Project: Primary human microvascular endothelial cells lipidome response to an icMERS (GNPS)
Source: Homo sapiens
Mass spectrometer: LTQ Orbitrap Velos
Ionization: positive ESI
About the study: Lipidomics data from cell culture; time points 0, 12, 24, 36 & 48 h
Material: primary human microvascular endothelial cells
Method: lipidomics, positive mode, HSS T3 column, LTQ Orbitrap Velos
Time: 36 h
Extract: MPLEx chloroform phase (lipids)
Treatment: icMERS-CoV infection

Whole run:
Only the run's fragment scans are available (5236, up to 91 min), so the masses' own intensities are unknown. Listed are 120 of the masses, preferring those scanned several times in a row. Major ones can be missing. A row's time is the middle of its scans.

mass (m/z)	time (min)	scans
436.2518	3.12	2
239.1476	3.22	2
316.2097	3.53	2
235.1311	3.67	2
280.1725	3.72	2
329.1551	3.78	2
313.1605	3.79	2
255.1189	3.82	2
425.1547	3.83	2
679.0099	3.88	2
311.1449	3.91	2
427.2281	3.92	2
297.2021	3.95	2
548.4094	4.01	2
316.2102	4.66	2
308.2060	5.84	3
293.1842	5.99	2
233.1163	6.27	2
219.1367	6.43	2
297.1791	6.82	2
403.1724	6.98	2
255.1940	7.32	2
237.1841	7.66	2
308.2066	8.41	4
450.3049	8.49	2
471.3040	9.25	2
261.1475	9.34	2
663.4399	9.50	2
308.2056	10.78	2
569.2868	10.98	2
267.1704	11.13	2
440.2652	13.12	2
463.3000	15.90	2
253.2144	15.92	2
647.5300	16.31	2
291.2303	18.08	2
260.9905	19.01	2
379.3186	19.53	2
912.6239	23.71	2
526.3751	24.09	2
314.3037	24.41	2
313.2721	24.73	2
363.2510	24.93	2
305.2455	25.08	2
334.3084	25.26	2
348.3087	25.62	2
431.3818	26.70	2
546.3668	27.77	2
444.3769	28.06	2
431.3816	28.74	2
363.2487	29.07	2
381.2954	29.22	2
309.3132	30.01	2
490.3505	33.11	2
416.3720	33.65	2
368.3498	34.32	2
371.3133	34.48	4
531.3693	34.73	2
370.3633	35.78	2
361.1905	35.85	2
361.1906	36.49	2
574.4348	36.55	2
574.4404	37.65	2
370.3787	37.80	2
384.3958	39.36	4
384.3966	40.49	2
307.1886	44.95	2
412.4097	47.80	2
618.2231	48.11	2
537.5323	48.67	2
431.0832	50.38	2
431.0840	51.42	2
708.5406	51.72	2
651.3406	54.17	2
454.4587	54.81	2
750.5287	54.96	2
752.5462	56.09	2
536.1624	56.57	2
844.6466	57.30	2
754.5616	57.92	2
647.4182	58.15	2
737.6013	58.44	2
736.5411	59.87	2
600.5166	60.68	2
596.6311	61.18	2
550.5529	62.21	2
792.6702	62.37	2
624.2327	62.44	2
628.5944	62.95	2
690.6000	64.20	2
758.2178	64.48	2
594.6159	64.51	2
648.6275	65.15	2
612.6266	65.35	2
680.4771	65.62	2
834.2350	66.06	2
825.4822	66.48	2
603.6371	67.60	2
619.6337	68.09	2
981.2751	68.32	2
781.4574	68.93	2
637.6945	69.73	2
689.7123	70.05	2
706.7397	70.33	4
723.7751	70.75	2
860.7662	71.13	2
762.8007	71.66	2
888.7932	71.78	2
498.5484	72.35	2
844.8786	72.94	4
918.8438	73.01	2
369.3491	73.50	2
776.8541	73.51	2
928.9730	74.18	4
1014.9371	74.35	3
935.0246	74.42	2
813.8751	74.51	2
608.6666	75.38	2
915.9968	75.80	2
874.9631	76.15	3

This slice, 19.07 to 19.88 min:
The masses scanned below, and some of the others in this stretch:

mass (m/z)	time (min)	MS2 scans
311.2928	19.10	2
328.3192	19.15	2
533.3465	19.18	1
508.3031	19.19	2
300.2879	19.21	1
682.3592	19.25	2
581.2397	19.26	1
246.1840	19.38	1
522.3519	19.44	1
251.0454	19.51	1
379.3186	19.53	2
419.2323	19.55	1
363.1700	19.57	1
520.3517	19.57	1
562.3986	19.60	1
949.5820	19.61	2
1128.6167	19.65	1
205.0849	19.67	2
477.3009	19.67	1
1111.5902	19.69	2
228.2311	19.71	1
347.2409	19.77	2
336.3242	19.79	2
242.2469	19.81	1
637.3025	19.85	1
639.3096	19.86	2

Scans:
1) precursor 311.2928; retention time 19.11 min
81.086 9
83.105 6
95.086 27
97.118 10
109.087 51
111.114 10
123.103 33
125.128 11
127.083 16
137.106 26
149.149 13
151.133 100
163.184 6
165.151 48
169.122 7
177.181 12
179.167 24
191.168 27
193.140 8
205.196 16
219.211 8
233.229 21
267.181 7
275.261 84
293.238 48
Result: Ion formula probably C20H39O2+. Some main peaks are unassigned, so the spectrum may be mixed.

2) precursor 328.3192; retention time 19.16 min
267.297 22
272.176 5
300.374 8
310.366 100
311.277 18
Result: The ion is C20H42NO2+. Some main peaks are unassigned, so the spectrum may be mixed.

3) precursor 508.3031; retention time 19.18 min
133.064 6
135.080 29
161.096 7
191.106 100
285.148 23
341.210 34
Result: Tentatively CC(C)(C)c1ccc(OCC(O)COc2ccc(C(C)(C)c3ccc(OCC4CO4)cc3)cc2)cc1 (C31H38O5, [M+NH4]+). (p = 0.53). Likely class: Benzene and substituted derivatives.
Possible structures for C31H38O5 [M+NH4]+ (probability): 53% CC(C)(C)c1ccc(OCC(O)COc2ccc(C(C)(C)c3ccc(OCC4CO4)cc3)cc2)cc1 | 3% CCC(C)c1ccc(OCC(O)COc2ccc(C(C)(C)c3ccc(OCC4CO4)cc3)cc2)cc1 (in silico) | 44% something else
Peak formulas, by exact mass: 133.064: C9H9O+ | 135.080: C9H11O+ | 161.096: C11H13O+ | 191.106: C12H15O2+ | 285.148: C18H21O3+ | 341.210: C22H29O3+

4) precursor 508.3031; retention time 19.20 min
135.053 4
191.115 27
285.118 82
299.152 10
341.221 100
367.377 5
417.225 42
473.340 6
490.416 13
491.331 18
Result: The ion is C31H42NO5+. A better scan would help confirm this. Some main peaks are unassigned, so the spectrum may be mixed.

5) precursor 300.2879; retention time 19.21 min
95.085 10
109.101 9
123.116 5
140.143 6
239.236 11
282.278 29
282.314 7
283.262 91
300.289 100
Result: [M+H]+ of C18H37NO2; a weak lead is Palmitoylethanolamide, CCCCCCCCCCCCCCCC(=O)NCCO or something close to it. (p = 0.59).
Peak formulas, by exact mass: 95.085: C7H11+ | 109.101: C8H13+ | 123.116: C9H15+ | 140.143: C9H18N+ | 239.236: C16H31O+ (loss of C2H7NO) | 282.278: C18H36NO+ (loss of H2O) | 283.262: C18H35O2+ (loss of NH3) | 300.289: precursor

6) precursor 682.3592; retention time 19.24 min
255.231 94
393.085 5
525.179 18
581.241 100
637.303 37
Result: Neutral losses: C2H7N to 637.303. Formula candidates: C31H56NO15+ 0.70. Assuming C31H56NO15+: fragments: 637.303 C29H49O15+, 581.241 C25H41O15+, 525.179 C21H33O15+, 393.085 C11H21O15+, 255.231 C16H31O2+.

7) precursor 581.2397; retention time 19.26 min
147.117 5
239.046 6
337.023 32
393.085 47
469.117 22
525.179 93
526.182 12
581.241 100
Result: Neutral losses: C4H8 to 525.179. By mass alone: 147.117 C11H15+.

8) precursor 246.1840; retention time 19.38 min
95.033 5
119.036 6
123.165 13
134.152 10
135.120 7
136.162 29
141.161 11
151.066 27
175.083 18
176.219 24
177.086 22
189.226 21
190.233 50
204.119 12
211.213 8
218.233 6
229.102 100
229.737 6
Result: Ion formula probably C16H24NO+. A better scan would help confirm this. Some main peaks are unassigned, so the spectrum may be mixed.

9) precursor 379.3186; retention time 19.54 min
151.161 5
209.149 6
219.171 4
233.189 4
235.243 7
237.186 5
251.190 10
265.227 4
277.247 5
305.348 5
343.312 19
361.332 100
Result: The ion is C24H43O3+. A better scan would help confirm this. Some main peaks are unassigned, so the spectrum may be mixed.

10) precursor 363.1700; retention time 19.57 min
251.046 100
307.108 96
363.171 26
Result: C20H28O4P+; most likely C20H27O4P as [M+H]+. No structure assigned. (p = 0.72).
Possible structures for C20H27O4P [M+H]+ (probability): 28% bis(4-tert-butylphenyl) hydrogen phosphate, CC(C)(C)c1ccc(OP(=O)(O)Oc2ccc(C(C)(C)C)cc2)cc1 | 8% bis(2-tert-butylphenyl) hydrogen phosphate, CC(C)(C)c1ccccc1OP(=O)(O)Oc1ccccc1C(C)(C)C | 64% something else
Peak formulas, by exact mass: 251.046: C12H12O4P+ | 307.108: C16H20O4P+ (loss of C4H8) | 363.171: precursor

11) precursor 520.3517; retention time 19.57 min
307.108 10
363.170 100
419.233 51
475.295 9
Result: C30H51NO4P+; most likely C30H47O4P as [M+NH4]+. No structure assigned. (p = 0.75).
Possible structures for C30H47O4P [M+NH4]+ (probability): 37% bis(2,4-ditert-butylphenyl) ethyl phosphate, CCOP(=O)(Oc1ccc(C(C)(C)C)cc1C(C)(C)C)Oc1ccc(C(C)(C)C)cc1C(C)(C)C | 63% something else
Peak formulas, by exact mass: 307.108: C16H20O4P+ | 363.170: C20H28O4P+ | 419.233: C24H36O4P+ | 475.295: C28H44O4P+ (loss of C2H7N)

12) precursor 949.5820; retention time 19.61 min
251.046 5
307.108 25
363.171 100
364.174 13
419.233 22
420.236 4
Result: Ion formula probably C56H87O8P2+. (p = 0.68).
Peak formulas, by exact mass: 251.046: C12H12O4P+ | 307.108: C16H20O4P+ | 363.171: C20H28O4P+

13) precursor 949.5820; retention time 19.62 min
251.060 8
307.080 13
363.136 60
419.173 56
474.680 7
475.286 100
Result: Ion formula probably C56H87O8P2+. A better scan would help confirm this. (p = 0.68).
Possible structures for C28H43O4P [2M+H]+ (probability): 29% bis(2,4-ditert-butylphenyl) hydrogen phosphate, CC(C)(C)c1ccc(OP(=O)(O)Oc2ccc(C(C)(C)C)cc2C(C)(C)C)c(C(C)(C)C)c1 | 3% bis(2,6-ditert-butylphenyl) hydrogen phosphate, CC(C)(C)c1cccc(C(C)(C)C)c1OP(=O)(O)Oc1c(C(C)(C)C)cccc1C(C)(C)C | 68% something else
Peak formulas, by exact mass: 363.136: C26H19O2+

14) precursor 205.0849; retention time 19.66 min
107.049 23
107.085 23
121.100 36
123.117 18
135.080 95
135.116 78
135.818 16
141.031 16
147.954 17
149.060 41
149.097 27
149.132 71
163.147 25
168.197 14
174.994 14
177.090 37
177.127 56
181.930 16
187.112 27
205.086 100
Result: Ion formula probably C12H13O3+.

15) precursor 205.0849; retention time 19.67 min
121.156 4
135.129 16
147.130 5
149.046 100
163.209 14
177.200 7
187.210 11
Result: Ion formula probably C12H13O3+. A better scan would help confirm this. Some main peaks are unassigned, so the spectrum may be mixed.

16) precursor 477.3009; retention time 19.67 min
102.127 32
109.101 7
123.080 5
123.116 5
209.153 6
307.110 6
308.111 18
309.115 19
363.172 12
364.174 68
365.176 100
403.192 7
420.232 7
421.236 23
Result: By mass alone: 109.101 C8H13+, 102.127 C6H16N+.

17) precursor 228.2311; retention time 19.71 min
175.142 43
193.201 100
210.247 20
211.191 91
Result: Ion formula probably C14H30NO+. A better scan would help confirm this.

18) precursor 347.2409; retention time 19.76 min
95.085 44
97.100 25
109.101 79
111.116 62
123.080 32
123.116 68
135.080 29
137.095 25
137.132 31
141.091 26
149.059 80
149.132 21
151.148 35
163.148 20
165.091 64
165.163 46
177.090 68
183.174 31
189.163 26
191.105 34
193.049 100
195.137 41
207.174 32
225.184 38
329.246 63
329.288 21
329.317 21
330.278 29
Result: By mass alone: 165.163 C12H21+, 163.148 C12H19+, 151.148 C11H19+, 149.132 C11H17+, 141.091 C8H13O2+, 137.132 C10H17+, 135.080 C9H11O+, 123.116 C9H15+, 123.080 C8H11O+, 111.116 C8H15+, 109.101 C8H13+, 97.100 C7H13+, 95.085 C7H11+.

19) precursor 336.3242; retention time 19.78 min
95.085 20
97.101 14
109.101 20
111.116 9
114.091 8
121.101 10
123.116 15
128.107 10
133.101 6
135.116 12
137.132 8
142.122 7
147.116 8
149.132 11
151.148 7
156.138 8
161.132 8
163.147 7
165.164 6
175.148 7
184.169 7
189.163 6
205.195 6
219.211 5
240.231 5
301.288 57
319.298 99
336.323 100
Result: A weak lead: FA 22:2 amide, C22H41NO, [M+H]+. (p = 0.81).
Peak formulas, by exact mass: 95.085: C7H11+ | 97.101: C7H13+ | 109.101: C8H13+ | 111.116: C8H15+ | 114.091: C6H12NO+ | 121.101: C9H13+ | 123.116: C9H15+ | 128.107: C7H14NO+ | 133.101: C10H13+ | 135.116: C10H15+ | 137.132: C10H17+ | 142.122: C8H16NO+ | 147.116: C11H15+ | 149.132: C11H17+ | 151.148: C11H19+ | 156.138: C9H18NO+ | 161.132: C12H17+ | 163.147: C12H19+ | 165.164: C12H21+ | 175.148: C13H19+ | 184.169: C11H22NO+ | 205.195: C15H25+ | 219.211: C16H27+ | 240.231: C15H30NO+ (loss of C7H12) | 301.288: C22H37+ (loss of H2O + NH3) | 319.298: C22H39O+ (loss of NH3) | 336.323: precursor

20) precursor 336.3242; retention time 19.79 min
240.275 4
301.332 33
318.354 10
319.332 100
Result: The ion is C22H42NO+. A better scan would help confirm this. Some main peaks are unassigned, so the spectrum may be mixed.

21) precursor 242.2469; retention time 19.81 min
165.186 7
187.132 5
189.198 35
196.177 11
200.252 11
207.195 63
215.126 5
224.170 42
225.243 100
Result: Ion formula probably C15H32NO+.

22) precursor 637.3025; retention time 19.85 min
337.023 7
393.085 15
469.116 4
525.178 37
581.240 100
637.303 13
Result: Neutral losses: C4H8 to 581.240. Formula candidates: C29H49O15+ 0.83; C27H50NaO15+ 0.12. If right, neutral C29H48O15, [M+H]+. Assuming C29H49O15+: fragments: 581.240 C25H41O15+, 525.178 C21H33O15+, 469.116 C17H25O15+, 393.085 C11H21O15+.

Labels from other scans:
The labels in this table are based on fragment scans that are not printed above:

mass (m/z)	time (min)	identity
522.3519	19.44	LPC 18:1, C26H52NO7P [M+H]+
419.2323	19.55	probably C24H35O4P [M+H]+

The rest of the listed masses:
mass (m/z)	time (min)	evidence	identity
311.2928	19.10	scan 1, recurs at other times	tentatively C20H39O2+ (the spectrum may be mixed) (perhaps background, or a peak's tail)
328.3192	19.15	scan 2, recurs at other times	probably C20H42NO2+ (the spectrum may be mixed) (perhaps background, or a peak's tail)
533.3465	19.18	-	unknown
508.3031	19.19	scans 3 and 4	tentatively CC(C)(C)c1ccc(OCC(O)COc2ccc(C(C)(C)c3ccc(OCC4CO4)cc3)cc2)cc1, C31H38O5 [M+NH4]+
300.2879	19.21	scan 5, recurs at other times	tentatively Palmitoylethanolamide or an isomer, C18H37NO2 [M+H]+ (perhaps background, or a peak's tail)
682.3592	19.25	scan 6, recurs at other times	unknown (perhaps background, or a peak's tail)
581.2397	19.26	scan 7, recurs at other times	unknown (perhaps background, or a peak's tail)
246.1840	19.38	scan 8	tentatively C16H24NO+ (the spectrum may be mixed)
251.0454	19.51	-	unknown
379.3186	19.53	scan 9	probably C24H43O3+ (the spectrum may be mixed)
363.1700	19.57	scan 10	probably C20H27O4P [M+H]+
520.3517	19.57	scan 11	probably C30H47O4P [M+NH4]+
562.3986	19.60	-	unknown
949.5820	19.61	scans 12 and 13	tentatively C56H87O8P2+
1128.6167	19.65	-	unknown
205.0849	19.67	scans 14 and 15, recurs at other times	tentatively C12H13O3+ (perhaps background, or a peak's tail)
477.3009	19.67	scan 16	unknown
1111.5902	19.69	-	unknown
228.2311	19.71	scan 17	tentatively C14H30NO+
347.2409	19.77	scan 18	unknown
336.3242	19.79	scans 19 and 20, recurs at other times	tentatively FA 22:2 amide, C22H41NO [M+H]+, usually a lab contaminant (perhaps background, or a peak's tail)
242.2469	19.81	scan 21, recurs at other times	tentatively C15H32NO+ (perhaps background, or a peak's tail)
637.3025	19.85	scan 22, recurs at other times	unknown (perhaps background, or a peak's tail)
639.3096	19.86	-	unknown